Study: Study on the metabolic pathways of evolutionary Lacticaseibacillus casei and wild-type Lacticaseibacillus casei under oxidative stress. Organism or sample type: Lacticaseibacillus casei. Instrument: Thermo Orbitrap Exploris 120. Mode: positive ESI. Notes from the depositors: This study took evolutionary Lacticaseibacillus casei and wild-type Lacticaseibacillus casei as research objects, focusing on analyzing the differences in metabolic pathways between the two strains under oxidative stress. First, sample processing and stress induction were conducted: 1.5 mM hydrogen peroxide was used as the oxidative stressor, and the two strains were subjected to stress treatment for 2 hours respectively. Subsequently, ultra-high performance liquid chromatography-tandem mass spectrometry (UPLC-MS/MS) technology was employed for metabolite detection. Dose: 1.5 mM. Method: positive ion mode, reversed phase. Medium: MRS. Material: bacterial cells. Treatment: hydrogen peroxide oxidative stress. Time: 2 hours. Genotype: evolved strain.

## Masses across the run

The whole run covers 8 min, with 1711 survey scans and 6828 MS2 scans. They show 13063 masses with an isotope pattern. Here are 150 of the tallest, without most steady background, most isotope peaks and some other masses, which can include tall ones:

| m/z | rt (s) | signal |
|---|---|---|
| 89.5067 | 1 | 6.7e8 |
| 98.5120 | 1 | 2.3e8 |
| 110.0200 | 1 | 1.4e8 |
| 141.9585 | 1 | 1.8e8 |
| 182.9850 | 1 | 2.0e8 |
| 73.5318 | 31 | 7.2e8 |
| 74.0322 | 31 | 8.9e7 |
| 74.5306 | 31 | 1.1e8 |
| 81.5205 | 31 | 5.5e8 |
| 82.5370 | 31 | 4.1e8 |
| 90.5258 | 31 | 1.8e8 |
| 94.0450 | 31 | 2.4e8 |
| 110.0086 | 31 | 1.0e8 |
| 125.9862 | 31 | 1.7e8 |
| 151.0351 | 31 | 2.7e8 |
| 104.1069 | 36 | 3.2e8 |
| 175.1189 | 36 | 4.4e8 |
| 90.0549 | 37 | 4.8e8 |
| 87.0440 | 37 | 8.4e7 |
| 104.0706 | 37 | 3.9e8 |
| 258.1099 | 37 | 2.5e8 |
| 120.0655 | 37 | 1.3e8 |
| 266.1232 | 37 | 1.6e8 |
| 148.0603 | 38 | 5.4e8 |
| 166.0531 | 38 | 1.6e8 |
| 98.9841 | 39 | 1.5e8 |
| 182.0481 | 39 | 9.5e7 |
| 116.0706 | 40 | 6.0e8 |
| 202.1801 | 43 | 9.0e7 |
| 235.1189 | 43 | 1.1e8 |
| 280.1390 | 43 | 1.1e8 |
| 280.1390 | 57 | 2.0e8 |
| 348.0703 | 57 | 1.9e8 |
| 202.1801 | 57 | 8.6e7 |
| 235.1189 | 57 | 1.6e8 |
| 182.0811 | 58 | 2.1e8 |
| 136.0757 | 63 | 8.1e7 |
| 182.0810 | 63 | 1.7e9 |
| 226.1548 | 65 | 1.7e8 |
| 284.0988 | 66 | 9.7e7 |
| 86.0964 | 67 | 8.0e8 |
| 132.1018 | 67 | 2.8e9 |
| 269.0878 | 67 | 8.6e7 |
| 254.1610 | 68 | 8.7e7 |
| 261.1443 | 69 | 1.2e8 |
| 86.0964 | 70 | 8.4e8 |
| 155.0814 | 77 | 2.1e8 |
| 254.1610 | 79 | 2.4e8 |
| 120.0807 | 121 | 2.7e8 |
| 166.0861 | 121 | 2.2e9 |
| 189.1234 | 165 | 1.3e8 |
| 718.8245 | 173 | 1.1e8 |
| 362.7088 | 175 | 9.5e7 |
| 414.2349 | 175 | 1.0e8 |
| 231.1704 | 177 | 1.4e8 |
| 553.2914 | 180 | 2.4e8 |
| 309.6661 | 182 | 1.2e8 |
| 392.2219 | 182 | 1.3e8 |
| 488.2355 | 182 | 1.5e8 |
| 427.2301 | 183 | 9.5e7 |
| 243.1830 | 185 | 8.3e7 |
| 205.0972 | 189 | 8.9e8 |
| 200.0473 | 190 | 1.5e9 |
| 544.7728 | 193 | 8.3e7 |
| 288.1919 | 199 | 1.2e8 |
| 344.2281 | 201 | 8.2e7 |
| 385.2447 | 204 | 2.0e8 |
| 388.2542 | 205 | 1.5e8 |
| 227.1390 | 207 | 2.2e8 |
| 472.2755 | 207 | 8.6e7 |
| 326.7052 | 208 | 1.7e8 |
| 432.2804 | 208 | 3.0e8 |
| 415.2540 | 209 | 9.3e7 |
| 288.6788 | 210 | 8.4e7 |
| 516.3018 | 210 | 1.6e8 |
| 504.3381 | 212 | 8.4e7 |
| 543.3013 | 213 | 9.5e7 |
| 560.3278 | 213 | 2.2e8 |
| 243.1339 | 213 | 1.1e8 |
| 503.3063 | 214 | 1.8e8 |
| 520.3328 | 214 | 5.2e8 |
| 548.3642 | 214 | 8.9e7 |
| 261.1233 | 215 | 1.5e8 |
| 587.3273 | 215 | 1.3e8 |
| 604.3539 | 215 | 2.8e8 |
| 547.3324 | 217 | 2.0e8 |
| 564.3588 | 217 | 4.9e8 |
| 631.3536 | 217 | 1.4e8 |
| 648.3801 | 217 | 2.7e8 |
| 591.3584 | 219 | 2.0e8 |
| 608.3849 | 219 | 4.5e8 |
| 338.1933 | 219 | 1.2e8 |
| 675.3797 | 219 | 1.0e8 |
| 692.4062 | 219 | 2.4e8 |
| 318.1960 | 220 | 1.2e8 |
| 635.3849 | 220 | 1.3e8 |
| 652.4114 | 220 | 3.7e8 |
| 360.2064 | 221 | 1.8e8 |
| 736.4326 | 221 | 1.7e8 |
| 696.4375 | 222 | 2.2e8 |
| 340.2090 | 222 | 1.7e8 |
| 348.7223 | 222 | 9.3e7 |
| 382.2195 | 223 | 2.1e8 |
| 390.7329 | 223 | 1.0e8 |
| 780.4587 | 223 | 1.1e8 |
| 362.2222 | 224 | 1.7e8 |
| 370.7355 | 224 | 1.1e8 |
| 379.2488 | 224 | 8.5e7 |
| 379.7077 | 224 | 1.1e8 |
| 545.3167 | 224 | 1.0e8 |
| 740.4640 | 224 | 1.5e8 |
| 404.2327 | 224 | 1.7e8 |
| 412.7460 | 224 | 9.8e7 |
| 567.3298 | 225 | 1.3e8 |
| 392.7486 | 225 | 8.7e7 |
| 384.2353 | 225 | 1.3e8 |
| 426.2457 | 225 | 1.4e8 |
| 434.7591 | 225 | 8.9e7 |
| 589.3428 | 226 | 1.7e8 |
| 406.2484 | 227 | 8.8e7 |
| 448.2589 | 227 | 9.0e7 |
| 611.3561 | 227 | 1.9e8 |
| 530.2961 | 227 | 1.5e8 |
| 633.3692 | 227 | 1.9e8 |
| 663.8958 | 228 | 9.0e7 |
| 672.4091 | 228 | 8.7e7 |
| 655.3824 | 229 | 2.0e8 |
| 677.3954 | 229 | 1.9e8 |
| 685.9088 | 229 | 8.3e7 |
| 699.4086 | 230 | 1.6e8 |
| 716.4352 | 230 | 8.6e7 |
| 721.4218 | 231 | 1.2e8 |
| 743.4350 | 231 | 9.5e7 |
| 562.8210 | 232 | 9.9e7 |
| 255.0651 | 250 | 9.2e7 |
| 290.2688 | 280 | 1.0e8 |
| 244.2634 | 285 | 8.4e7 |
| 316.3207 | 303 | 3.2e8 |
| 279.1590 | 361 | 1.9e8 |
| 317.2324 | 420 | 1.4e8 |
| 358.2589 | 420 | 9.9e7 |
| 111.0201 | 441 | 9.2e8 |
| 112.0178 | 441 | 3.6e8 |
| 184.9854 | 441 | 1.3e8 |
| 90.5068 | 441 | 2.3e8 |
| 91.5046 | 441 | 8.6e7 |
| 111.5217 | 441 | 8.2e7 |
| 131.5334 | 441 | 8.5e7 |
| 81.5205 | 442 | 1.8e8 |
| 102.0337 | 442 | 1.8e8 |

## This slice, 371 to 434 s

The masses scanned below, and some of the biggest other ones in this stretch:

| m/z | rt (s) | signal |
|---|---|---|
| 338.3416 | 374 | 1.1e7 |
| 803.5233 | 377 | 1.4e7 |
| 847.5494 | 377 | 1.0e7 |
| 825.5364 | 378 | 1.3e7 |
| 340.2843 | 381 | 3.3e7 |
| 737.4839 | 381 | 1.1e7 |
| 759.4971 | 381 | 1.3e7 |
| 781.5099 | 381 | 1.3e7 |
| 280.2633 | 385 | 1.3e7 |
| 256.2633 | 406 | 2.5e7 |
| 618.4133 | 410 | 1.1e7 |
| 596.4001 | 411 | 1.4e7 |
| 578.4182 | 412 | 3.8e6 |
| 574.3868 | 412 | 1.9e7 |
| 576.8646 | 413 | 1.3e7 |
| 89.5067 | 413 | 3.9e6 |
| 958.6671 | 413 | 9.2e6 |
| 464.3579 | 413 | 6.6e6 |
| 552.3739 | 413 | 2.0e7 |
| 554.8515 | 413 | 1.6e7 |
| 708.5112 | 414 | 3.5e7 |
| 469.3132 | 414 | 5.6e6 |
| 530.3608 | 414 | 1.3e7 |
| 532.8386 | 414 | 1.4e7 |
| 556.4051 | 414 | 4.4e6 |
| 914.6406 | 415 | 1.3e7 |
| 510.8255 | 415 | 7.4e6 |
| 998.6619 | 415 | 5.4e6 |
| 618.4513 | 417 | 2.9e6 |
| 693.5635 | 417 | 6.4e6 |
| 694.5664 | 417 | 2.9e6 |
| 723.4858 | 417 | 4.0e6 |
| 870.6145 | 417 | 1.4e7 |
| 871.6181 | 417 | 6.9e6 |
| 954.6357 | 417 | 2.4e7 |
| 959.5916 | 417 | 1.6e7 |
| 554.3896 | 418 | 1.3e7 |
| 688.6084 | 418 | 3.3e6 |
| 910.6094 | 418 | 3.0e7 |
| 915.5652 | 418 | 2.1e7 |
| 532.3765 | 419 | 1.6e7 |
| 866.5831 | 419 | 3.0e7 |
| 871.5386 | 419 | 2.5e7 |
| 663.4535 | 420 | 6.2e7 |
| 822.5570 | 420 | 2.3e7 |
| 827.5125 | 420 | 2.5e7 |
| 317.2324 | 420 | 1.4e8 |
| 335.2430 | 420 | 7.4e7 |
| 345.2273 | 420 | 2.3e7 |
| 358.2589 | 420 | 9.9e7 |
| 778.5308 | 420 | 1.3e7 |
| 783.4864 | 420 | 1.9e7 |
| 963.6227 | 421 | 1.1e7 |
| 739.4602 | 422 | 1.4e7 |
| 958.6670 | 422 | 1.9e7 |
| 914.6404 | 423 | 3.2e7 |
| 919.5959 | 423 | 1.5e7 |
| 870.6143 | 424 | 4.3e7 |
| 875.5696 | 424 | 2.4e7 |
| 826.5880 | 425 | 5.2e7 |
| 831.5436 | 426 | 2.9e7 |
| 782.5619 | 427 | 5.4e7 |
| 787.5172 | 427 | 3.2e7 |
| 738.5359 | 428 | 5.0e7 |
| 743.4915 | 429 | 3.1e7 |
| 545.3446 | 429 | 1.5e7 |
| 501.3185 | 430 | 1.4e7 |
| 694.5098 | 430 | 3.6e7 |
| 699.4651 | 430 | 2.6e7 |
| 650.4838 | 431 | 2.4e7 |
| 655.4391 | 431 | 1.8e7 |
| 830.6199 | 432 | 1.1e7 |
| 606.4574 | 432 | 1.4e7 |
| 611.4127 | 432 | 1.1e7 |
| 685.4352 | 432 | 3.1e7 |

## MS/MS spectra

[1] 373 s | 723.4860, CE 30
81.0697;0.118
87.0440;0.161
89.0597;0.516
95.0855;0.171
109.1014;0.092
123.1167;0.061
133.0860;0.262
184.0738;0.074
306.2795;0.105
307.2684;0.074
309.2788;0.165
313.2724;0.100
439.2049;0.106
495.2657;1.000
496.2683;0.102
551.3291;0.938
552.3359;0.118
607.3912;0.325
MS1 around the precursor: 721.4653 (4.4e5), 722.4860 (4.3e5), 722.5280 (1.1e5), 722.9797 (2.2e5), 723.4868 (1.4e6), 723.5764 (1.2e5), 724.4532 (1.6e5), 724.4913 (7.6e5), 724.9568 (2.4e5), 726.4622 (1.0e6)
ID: Small ions: 133.0860 C6H13O3+, 123.1167 C9H15+, 109.1014 C8H13+, 95.0855 C7H11+, 89.0597 C4H9O2+, 87.0440 C4H7O2+, 81.0697 C6H9+. No formula scored well. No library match.

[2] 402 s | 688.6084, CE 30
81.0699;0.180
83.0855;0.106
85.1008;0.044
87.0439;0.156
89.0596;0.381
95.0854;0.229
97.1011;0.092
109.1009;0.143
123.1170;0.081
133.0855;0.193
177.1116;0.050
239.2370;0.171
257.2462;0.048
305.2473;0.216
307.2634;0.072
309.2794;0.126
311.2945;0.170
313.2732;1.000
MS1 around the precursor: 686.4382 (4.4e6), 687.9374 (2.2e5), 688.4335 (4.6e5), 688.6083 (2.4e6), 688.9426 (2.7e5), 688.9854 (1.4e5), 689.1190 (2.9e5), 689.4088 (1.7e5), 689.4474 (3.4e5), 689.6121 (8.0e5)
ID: Tentative composition C40H82NO7+.
Annotated peaks:
  81.0699 C6H9+
  83.0855 C6H11+
  85.1008 C6H13+
  87.0439 C4H7O2+
  95.0854 C7H11+
  97.1011 C7H13+
  109.1009 C8H13+
  123.1170 C9H15+
  239.2370 C16H31O+
  305.2473 C20H33O2+
  307.2634 C20H35O2+
  309.2794 C20H37O2+
  311.2945 C20H39O2+
  313.2732 C19H37O3+
Candidates for C40H78O7 [M+NH4]+, with the chance of each:
  0.09 CCCCCCCCCCCCCCCC(=O)OCC(COCCOCCOC)OC(=O)CCCCCCCCCCCCCCC
  0.04 CCCCCCCCCCCCCCCCCC(=O)OCC(O)COCC(O)COC(=O)CCCCCCCCCCCCCCC (in silico)
  0.04 CCCCCCCCCCCCCCCCCC(=O)OCC(CO)OC(CO)COC(=O)CCCCCCCCCCCCCCC
  0.83 not listed

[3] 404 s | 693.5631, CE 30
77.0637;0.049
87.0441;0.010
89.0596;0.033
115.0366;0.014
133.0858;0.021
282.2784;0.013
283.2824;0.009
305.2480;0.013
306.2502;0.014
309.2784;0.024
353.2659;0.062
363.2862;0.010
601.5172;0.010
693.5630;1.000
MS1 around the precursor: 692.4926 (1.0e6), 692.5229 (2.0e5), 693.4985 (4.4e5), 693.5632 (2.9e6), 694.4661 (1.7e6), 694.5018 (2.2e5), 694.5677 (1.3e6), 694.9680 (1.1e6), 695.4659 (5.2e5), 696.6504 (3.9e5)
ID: Tentative composition C40H78NaO7+.
Annotated peaks:
  87.0441 C4H7O2+
  115.0366 C3H8NaO3+
  305.2480 C20H33O2+
  309.2784 C20H37O2+
  353.2659 C19H38NaO4+
  363.2862 C21H40NaO3+
  693.5630 C40H78NaO7+ precursor

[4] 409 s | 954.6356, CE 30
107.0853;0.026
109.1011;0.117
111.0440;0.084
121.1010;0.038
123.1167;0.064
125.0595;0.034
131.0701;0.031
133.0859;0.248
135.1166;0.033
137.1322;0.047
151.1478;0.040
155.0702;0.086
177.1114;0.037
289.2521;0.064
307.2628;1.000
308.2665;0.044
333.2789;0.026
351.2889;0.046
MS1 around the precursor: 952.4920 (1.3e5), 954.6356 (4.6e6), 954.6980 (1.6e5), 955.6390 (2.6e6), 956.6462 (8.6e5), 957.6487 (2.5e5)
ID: Small ions: 155.0702 C8H11O3+, 133.0859 C6H13O3+, 123.1167 C9H15+, 111.0440 C6H7O2+, 109.1011 C8H13+. No formula scored well. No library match.

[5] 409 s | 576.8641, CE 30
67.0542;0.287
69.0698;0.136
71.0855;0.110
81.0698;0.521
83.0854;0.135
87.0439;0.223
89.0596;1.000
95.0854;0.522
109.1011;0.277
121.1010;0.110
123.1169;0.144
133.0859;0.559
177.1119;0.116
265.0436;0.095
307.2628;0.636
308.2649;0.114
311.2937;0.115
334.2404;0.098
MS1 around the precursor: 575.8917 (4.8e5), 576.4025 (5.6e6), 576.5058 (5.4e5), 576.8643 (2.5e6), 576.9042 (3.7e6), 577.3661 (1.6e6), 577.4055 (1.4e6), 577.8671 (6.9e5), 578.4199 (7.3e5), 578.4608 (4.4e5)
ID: Small ions: 133.0859 C6H13O3+, 123.1169 C9H15+, 121.1010 C9H13+, 109.1011 C8H13+, 95.0854 C7H11+, 89.0596 C4H9O2+, 87.0439 C4H7O2+, 83.0854 C6H11+, 81.0698 C6H9+, 71.0855 C5H11+, 69.0698 C5H9+, 67.0542 C5H7+. No formula scored well. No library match. The spectrum may be mixed.

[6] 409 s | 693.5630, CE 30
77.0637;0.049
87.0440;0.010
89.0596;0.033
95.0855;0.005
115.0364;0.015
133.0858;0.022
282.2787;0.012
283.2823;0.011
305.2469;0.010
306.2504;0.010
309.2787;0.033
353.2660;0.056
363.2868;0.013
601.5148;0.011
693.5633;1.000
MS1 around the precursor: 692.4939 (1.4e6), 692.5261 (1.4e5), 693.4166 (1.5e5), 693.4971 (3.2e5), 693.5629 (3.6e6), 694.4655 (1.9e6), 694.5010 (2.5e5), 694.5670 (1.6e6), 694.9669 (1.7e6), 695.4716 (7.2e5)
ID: Tentative composition C40H78NaO7+.
Annotated peaks:
  87.0440 C4H7O2+
  95.0855 C7H11+
  115.0364 C3H8NaO3+
  305.2469 C20H33O2+
  309.2787 C20H37O2+
  353.2660 C19H38NaO4+
  363.2868 C21H40NaO3+
  601.5148 C37H70NaO4+ loss of C3H8O3
  693.5633 C40H78NaO7+ precursor

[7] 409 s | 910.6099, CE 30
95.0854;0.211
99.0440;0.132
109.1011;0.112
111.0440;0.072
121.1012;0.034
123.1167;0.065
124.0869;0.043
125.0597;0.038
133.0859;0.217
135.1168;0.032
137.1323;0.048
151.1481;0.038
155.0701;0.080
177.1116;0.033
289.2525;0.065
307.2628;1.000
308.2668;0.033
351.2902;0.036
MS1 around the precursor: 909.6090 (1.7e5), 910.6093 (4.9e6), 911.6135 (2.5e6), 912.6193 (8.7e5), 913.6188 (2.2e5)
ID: Small ions: 155.0701 C8H11O3+, 133.0859 C6H13O3+, 123.1167 C9H15+, 111.0440 C6H7O2+, 109.1011 C8H13+, 99.0440 C5H7O2+, 95.0854 C7H11+. No formula scored well. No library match.

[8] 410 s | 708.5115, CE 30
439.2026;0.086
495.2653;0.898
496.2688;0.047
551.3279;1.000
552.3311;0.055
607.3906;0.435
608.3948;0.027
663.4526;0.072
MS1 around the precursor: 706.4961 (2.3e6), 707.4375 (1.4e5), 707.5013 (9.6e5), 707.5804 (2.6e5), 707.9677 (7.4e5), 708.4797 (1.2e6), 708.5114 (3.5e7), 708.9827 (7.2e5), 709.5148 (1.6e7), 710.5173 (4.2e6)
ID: Tentative formulas, best first: C44H71NO4P+, score 0.36. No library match.

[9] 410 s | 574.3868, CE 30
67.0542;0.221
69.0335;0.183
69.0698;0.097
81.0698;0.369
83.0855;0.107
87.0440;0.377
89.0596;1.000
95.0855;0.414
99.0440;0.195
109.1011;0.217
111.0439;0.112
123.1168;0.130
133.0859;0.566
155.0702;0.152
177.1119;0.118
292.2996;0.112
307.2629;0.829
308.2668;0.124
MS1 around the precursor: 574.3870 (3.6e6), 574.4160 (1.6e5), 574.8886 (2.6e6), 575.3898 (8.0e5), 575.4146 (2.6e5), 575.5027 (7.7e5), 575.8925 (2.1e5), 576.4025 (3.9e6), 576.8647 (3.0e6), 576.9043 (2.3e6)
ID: Reads as multiply charged ion. Another ion of the same compound would help confirm this.

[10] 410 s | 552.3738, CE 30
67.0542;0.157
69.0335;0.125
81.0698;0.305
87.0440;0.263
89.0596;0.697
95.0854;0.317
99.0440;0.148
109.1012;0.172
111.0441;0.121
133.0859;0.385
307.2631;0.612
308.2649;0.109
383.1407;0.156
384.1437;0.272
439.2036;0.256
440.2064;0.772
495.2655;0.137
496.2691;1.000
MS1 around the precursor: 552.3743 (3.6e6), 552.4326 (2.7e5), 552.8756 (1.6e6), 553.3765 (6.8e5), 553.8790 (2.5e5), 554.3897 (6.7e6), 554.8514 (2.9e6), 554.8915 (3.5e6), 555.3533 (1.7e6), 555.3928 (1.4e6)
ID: Reads as multiply charged ion. Another ion of the same compound would help confirm this.

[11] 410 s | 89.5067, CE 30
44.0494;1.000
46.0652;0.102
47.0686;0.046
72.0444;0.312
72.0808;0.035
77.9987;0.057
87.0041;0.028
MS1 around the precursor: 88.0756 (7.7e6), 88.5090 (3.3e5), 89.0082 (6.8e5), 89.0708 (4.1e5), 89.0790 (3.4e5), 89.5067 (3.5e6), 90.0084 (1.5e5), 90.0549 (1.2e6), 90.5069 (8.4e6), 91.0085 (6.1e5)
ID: No formula scored well. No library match.

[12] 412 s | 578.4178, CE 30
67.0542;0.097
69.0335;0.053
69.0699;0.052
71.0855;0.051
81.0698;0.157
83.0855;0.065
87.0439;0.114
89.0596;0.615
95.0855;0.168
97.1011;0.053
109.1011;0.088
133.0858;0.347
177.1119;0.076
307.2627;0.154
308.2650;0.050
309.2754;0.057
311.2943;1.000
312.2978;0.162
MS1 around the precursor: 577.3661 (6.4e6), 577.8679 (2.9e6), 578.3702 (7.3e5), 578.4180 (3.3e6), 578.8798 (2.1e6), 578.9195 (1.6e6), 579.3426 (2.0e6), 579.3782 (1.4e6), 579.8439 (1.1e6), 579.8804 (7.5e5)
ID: Tentative formulas, best first: C30H61NO7P+, score 0.78. If right, neutral C30H60NO7P, [M+H]+. If C30H61NO7P+: fragments: 311.2943 C20H39O2+, 307.2627 C20H35O2+, 109.1011 C8H13+, 97.1011 C7H13+, 95.0855 C7H11+, 87.0439 C4H7O2+, 83.0855 C6H11+, 81.0698 C6H9+, 71.0855 C5H11+, 69.0699 C5H9+, 69.0335 C4H5O+, 67.0542 C5H7+. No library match. The spectrum may be mixed.

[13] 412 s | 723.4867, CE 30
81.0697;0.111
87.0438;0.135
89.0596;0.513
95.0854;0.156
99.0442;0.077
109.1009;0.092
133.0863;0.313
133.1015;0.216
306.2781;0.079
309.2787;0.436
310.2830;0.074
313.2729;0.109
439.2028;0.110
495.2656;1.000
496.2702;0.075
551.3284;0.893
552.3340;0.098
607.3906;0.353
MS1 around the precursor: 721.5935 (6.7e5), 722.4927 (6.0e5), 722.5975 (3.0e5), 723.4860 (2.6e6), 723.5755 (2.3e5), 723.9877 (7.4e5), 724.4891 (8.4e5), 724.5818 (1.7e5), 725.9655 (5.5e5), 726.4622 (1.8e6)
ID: Small ions: 133.1015 C10H13+, 133.0863 C6H13O3+, 109.1009 C8H13+, 99.0442 C5H7O2+, 95.0854 C7H11+, 89.0596 C4H9O2+, 87.0438 C4H7O2+, 81.0697 C6H9+. No formula scored well. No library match.

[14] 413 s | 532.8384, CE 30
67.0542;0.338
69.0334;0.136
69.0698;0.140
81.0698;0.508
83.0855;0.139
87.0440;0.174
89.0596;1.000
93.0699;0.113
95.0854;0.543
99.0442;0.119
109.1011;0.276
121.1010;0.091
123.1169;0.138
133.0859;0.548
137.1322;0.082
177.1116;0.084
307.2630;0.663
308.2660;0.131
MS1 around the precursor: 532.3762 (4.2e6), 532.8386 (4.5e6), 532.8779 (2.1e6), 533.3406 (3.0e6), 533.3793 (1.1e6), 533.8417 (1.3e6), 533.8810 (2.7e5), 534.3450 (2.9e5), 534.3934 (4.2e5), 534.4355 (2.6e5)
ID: Small ions: 137.1322 C10H17+, 133.0859 C6H13O3+, 123.1169 C9H15+, 121.1010 C9H13+, 109.1011 C8H13+, 99.0442 C5H7O2+, 95.0854 C7H11+, 93.0699 C7H9+, 89.0596 C4H9O2+, 87.0440 C4H7O2+, 83.0855 C6H11+, 81.0698 C6H9+, 69.0698 C5H9+, 69.0334 C4H5O+, 67.0542 C5H7+. No formula scored well. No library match. The spectrum may be mixed.

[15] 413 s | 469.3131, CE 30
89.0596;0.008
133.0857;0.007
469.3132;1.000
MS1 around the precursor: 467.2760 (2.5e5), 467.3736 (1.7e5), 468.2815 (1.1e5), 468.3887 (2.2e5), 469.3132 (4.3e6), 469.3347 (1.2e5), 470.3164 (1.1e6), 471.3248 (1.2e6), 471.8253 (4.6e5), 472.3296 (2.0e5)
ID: Likely Tetraethylene glycol di(2-ethylhexanoate), CCCCC(CC)C(=O)OCCOCCOCCOCCOC(=O)C(CC)CCCC (C24H46O7, [M+Na]+). Another ion of the same compound would help confirm this.

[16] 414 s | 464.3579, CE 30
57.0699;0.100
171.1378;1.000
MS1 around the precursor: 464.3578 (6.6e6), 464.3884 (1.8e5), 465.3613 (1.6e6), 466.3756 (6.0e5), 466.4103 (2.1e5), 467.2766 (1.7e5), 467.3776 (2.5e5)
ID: Comes out with scan 15, and the two masses fit one molecule, C24H46O7, as [M+Na]+ there and [M+NH4]+ here. Likely Tetraethylene glycol di(2-ethylhexanoate), CCCCC(CC)C(=O)OCCOCCOCCOCCOC(=O)C(CC)CCCC (C24H46O7, [M+NH4]+).
Annotated peaks:
  57.0699 C4H9+ (piece *CCCC)
  171.1378 C10H19O2+ (piece *CCOC(=O)C(CC)CCCC)
Candidates for C24H46O7 [M+NH4]+, with the chance of each:
  0.75 Tetraethylene glycol di(2-ethylhexanoate), CCCCC(CC)C(=O)OCCOCCOCCOCCOC(=O)C(CC)CCCC
  0.25 not listed

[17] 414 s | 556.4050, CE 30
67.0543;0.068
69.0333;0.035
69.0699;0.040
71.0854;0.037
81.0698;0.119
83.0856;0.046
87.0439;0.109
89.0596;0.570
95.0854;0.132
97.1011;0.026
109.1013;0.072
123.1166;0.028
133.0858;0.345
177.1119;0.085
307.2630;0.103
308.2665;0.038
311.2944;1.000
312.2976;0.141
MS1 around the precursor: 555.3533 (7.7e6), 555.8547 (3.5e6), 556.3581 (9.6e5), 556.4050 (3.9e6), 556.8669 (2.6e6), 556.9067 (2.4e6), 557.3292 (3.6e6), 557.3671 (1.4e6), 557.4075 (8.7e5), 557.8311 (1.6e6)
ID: Tentative composition C27H58NO10+. The call may need more than this one scan. The spectrum may be mixed.
Annotated peaks:
  67.0543 C5H7+
  69.0699 C5H9+
  81.0698 C6H9+
  83.0856 C6H11+
  87.0439 C4H7O2+
  89.0596 C4H9O2+
  95.0854 C7H11+
  109.1013 C8H13+
  133.0858 C6H13O3+
  177.1119 C8H17O4+

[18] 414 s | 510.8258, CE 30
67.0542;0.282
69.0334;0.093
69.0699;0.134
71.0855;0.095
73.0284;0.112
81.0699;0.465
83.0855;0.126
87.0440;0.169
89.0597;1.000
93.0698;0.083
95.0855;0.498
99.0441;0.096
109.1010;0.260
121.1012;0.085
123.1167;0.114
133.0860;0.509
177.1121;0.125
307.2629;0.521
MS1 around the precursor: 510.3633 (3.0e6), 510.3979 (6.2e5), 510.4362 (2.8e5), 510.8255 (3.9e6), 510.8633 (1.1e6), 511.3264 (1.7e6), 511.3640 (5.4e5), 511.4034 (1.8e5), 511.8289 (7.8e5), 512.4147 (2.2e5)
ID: Small ions: 133.0860 C6H13O3+, 123.1167 C9H15+, 121.1012 C9H13+, 109.1010 C8H13+, 99.0441 C5H7O2+, 95.0855 C7H11+, 93.0698 C7H9+, 89.0597 C4H9O2+, 87.0440 C4H7O2+, 83.0855 C6H11+, 81.0699 C6H9+, 73.0284 C3H5O2+, 71.0855 C5H11+, 69.0699 C5H9+, 69.0334 C4H5O+, 67.0542 C5H7+. No formula scored well. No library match. The spectrum may be mixed.

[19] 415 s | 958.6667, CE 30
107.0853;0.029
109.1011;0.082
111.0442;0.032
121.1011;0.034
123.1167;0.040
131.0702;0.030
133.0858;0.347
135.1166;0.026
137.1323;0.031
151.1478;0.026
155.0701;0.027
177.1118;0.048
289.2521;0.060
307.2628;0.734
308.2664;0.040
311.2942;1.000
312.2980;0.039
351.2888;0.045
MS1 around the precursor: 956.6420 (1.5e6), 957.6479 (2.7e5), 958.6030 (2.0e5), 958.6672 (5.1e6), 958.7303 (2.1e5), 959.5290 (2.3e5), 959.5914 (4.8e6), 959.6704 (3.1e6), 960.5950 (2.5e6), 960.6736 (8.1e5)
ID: Small ions: 133.0858 C6H13O3+, 109.1011 C8H13+. No formula scored well. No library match.

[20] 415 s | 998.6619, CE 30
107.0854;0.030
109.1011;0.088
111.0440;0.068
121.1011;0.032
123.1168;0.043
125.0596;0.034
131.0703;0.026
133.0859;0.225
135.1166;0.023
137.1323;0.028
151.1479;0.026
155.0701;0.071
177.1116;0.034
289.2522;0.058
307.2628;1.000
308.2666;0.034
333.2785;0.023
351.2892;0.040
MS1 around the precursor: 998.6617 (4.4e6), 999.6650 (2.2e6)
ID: Tentative composition C50H96NO18+.
Annotated peaks:
  109.1011 C8H13+
  111.0440 C6H7O2+
  123.1168 C9H15+
  133.0859 C6H13O3+
  155.0701 C8H11O3+
  289.2522 C20H33O+
  307.2628 C20H35O2+

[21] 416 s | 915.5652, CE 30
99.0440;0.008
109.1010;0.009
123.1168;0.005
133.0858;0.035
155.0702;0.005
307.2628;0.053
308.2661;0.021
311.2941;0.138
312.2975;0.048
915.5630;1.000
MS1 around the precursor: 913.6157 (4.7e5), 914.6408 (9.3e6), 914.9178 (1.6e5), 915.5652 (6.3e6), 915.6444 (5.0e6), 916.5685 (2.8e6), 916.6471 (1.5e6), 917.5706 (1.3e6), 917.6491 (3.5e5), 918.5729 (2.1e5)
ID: Small ions: 133.0858 C6H13O3+, 109.1010 C8H13+, 99.0440 C5H7O2+. No formula scored well. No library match.

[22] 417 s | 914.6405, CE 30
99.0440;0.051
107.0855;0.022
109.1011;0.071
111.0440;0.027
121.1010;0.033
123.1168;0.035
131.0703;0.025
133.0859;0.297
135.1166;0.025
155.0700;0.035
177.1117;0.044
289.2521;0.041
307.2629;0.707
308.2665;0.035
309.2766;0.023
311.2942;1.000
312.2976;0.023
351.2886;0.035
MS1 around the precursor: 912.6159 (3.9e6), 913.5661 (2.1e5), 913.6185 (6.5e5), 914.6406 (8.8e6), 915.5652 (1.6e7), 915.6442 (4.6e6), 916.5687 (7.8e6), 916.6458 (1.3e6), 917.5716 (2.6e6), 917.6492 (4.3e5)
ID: Small ions: 133.0859 C6H13O3+, 109.1011 C8H13+, 99.0440 C5H7O2+. No formula scored well. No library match.

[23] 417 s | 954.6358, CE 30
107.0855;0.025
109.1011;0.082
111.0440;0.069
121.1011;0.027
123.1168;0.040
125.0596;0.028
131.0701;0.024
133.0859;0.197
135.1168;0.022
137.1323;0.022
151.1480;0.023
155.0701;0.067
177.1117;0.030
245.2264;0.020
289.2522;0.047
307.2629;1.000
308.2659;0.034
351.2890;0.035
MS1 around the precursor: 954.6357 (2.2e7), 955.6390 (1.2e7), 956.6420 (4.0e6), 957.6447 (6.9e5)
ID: Small ions: 155.0701 C8H11O3+, 133.0859 C6H13O3+, 111.0440 C6H7O2+, 109.1011 C8H13+. No formula scored well. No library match.

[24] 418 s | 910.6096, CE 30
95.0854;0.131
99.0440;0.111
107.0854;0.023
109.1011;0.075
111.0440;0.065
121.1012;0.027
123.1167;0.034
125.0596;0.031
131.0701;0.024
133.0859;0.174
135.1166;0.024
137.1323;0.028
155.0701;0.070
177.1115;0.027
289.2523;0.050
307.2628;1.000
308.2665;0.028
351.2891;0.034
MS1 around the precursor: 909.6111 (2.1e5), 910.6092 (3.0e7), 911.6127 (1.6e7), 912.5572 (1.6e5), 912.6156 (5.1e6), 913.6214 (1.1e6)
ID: Small ions: 155.0701 C8H11O3+, 133.0859 C6H13O3+, 111.0440 C6H7O2+, 109.1011 C8H13+, 99.0440 C5H7O2+, 95.0854 C7H11+. No formula scored well. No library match.

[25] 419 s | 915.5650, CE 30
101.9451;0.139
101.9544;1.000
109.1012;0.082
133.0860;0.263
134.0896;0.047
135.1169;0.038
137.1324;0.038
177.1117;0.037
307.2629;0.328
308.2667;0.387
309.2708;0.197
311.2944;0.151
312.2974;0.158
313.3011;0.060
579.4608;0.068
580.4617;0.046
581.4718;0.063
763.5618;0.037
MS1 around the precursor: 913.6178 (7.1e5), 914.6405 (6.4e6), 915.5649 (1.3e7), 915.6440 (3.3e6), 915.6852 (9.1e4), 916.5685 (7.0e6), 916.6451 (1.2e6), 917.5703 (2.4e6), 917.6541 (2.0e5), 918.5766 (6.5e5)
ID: Small ions: 133.0860 C6H13O3+, 109.1012 C8H13+. No formula scored well. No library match.

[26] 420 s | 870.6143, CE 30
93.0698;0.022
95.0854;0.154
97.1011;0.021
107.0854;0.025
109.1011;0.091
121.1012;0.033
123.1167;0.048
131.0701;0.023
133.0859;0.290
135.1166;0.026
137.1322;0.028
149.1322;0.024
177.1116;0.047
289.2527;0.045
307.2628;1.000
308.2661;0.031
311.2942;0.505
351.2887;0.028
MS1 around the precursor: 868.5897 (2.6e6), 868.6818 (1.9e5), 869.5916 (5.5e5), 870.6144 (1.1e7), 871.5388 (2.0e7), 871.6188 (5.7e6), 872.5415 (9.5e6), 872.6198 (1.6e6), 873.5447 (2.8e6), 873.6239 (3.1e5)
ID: Small ions: 133.0859 C6H13O3+, 109.1011 C8H13+, 95.0854 C7H11+. No formula scored well. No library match.

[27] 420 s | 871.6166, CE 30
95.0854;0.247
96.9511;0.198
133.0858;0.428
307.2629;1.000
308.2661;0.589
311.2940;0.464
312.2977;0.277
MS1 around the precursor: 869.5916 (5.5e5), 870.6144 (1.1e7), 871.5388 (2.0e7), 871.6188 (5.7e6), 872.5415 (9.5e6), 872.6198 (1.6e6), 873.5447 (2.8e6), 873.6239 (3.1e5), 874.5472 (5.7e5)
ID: Small ions: 133.0858 C6H13O3+, 95.0854 C7H11+. No formula scored well. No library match. The spectrum may be mixed.

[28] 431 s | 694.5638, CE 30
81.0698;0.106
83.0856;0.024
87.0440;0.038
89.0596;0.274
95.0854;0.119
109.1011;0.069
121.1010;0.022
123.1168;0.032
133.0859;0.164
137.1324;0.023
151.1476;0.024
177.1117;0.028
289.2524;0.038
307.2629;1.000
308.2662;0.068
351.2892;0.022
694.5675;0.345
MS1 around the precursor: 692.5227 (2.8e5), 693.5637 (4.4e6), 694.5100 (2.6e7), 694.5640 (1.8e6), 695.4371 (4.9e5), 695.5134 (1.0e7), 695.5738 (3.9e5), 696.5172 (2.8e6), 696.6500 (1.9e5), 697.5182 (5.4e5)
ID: Small ions: 133.0859 C6H13O3+, 109.1011 C8H13+, 95.0854 C7H11+, 89.0596 C4H9O2+, 81.0698 C6H9+. No formula scored well. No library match. The spectrum may be mixed.

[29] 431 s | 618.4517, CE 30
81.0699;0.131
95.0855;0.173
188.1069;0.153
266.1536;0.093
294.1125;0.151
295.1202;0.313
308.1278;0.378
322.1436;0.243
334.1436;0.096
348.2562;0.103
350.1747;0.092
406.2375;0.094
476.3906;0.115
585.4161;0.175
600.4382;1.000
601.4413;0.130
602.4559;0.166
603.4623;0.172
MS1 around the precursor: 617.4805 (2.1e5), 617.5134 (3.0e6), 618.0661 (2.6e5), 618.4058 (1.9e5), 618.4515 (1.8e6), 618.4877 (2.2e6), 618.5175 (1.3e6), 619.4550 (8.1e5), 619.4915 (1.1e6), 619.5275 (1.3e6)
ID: Small ions: 95.0855 C7H11+, 81.0699 C6H9+. No formula scored well. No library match. The spectrum may be mixed.

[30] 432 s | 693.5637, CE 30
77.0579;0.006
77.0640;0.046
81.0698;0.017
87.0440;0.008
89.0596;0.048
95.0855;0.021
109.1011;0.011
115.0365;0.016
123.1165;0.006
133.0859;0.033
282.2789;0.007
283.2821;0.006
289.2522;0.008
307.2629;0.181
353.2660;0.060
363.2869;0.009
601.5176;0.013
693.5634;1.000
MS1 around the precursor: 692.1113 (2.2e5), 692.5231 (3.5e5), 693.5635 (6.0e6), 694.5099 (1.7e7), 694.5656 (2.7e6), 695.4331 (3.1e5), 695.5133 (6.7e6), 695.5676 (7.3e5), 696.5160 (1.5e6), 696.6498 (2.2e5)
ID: Tentative composition C40H78NaO7+.
Annotated peaks:
  81.0698 C6H9+
  87.0440 C4H7O2+
  95.0855 C7H11+
  109.1011 C8H13+
  115.0365 C3H8NaO3+
  289.2522 C20H33O+
  307.2629 C20H35O2+
  353.2660 C19H38NaO4+
  363.2869 C21H40NaO3+
  693.5634 C40H78NaO7+ precursor

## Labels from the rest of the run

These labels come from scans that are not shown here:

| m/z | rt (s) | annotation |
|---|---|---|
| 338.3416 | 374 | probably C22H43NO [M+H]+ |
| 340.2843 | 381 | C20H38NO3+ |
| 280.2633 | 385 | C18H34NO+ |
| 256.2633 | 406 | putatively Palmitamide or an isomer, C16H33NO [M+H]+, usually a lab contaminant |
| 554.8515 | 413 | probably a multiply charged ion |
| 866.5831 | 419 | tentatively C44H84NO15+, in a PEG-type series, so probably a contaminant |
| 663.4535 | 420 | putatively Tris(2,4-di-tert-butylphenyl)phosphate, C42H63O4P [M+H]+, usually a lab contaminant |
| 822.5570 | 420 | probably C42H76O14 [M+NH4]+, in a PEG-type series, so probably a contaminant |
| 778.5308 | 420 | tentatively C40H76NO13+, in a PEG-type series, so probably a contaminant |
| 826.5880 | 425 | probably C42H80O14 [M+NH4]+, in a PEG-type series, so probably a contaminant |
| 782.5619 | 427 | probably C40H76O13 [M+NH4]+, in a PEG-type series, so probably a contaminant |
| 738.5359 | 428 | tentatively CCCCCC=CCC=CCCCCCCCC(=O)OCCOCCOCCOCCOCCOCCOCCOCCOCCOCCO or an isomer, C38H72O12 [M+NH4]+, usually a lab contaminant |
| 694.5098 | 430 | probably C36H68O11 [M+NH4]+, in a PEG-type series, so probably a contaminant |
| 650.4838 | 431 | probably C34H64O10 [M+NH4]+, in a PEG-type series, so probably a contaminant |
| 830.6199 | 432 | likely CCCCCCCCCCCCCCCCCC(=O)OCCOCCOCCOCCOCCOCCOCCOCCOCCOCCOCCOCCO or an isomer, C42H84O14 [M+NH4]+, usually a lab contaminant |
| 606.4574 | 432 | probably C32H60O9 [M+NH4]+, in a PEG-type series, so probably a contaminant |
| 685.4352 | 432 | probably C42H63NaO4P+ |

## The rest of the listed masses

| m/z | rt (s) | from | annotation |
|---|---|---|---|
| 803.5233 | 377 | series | probably an ethoxylated polymer, in a series with steps of C2H4O |
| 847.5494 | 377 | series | probably an ethoxylated polymer, in a series with steps of C2H4O |
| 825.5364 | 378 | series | probably an ethoxylated polymer, in a series with steps of C2H4O |
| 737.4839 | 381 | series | probably an ethoxylated polymer, in a series with steps of C2H4O |
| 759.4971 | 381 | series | probably an ethoxylated polymer, in a series with steps of C2H4O |
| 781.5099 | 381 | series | probably an ethoxylated polymer, in a series with steps of C2H4O |
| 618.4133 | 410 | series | probably an ethoxylated polymer, in a series with steps of C2H4O |
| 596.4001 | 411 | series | probably an ethoxylated polymer, in a series with steps of C2H4O |
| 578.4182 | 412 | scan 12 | unknown |
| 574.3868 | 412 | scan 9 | probably a multiply charged ion, in a PEG-type series, so probably a contaminant |
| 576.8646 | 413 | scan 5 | unknown |
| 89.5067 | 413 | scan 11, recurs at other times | unknown (perhaps background, or a peak's tail) |
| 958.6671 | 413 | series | probably an ethoxylated polymer, in a series with steps of C2H4O |
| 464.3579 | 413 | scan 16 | likely Tetraethylene glycol di(2-ethylhexanoate), C24H46O7 [M+NH4]+, usually a lab contaminant |
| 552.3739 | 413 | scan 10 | probably a multiply charged ion, in a PEG-type series, so probably a contaminant |
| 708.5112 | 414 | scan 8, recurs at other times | unknown (perhaps background, or a peak's tail) |
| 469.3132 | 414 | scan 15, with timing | probably [M+Na]+ of the molecule that gives 464.3579 (likely Tetraethylene glycol di(2-ethylhexanoate)), usually a lab contaminant |
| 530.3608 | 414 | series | probably an ethoxylated polymer, in a series with steps of C2H4O |
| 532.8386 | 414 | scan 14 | unknown |
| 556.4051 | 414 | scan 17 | tentatively C27H58NO10+ (the spectrum may be mixed) |
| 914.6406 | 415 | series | probably an ethoxylated polymer, in a series with steps of C2H4O |
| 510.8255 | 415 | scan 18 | unknown |
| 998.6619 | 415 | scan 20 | tentatively C50H96NO18+ |
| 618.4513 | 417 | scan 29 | unknown |
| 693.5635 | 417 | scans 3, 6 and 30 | tentatively C40H78NaO7+ |
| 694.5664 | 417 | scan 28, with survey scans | probably an isotope peak of 693.5635 |
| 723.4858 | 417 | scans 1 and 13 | unknown |
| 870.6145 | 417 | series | probably an ethoxylated polymer, in a series with steps of C2H4O |
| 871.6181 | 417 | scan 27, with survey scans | probably an isotope peak of 870.6145 |
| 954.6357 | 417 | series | probably an ethoxylated polymer, in a series with steps of C2H4O |
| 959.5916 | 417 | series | probably an ethoxylated polymer, in a series with steps of C2H4O |
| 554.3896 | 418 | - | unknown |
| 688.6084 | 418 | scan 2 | tentatively C40H82NO7+ |
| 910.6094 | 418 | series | probably an ethoxylated polymer, in a series with steps of C2H4O |
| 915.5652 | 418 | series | probably an ethoxylated polymer, in a series with steps of C2H4O |
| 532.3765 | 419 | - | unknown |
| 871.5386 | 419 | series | probably an ethoxylated polymer, in a series with steps of C2H4O |
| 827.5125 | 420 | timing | probably [M+Na]+ of the molecule that gives 822.5570 (C42H76O14), in a PEG-type series, so probably a contaminant |
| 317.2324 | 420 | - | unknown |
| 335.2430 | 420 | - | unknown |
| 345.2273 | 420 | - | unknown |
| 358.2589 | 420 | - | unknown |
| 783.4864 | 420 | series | probably an ethoxylated polymer, in a series with steps of C2H4O |
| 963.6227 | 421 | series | probably an ethoxylated polymer, in a series with steps of C2H4O |
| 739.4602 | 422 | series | probably an ethoxylated polymer, in a series with steps of C2H4O |
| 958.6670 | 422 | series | probably an ethoxylated polymer, in a series with steps of C2H4O |
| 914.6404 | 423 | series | probably an ethoxylated polymer, in a series with steps of C2H4O |
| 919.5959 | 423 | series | probably an ethoxylated polymer, in a series with steps of C2H4O |
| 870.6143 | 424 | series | probably an ethoxylated polymer, in a series with steps of C2H4O |
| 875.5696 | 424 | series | probably an ethoxylated polymer, in a series with steps of C2H4O |
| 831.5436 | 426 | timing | probably [M+Na]+ of the molecule that gives 826.5880 (C42H80O14), in a PEG-type series, so probably a contaminant |
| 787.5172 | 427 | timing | probably [M+Na]+ of the molecule that gives 782.5619 (C40H76O13), in a PEG-type series, so probably a contaminant |
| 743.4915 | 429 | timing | probably [M+Na]+ of the molecule that gives 738.5359 (C38H72O12), usually a lab contaminant |
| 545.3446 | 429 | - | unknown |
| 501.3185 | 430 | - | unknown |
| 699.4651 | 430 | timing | probably [M+Na]+ of the molecule that gives 694.5098 (C36H68O11), in a PEG-type series, so probably a contaminant |
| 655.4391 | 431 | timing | probably [M+Na]+ of the molecule that gives 650.4838 (C34H64O10), in a PEG-type series, so probably a contaminant |
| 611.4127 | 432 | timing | probably [M+Na]+ of the molecule that gives 606.4574 (C32H60O9), in a PEG-type series, so probably a contaminant |

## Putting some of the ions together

- At 413 s, 2 masses probably come from one molecule, likely Tetraethylene glycol di(2-ethylhexanoate) (C24H46O7), usually a lab contaminant: 464.3579 [M+NH4]+ and 469.3132 [M+Na]+.
- At 420 s, 2 masses probably come from one molecule, C42H76O14, in a PEG-type series, so probably a contaminant: 822.5570 [M+NH4]+ and 827.5125 [M+Na]+.
- At 425 s, 2 masses probably come from one molecule, C42H80O14, in a PEG-type series, so probably a contaminant: 826.5880 [M+NH4]+ and 831.5436 [M+Na]+.
- At 427 s, 2 masses probably come from one molecule, C40H76O13, in a PEG-type series, so probably a contaminant: 782.5619 [M+NH4]+ and 787.5172 [M+Na]+.
- At 428 s, 2 masses probably come from one molecule, tentatively CCCCCC=CCC=CCCCCCCCC(=O)OCCOCCOCCOCCOCCOCCOCCOCCOCCOCCO or an isomer (C38H72O12), usually a lab contaminant: 738.5359 [M+NH4]+ and 743.4915 [M+Na]+.
- At 430 s, 2 masses probably come from one molecule, C36H68O11, in a PEG-type series, so probably a contaminant: 694.5098 [M+NH4]+ and 699.4651 [M+Na]+.
- At 431 s, 2 masses probably come from one molecule, C34H64O10, in a PEG-type series, so probably a contaminant: 650.4838 [M+NH4]+ and 655.4391 [M+Na]+.
- At 432 s, 2 masses probably come from one molecule, C32H60O9, in a PEG-type series, so probably a contaminant: 606.4574 [M+NH4]+ and 611.4127 [M+Na]+.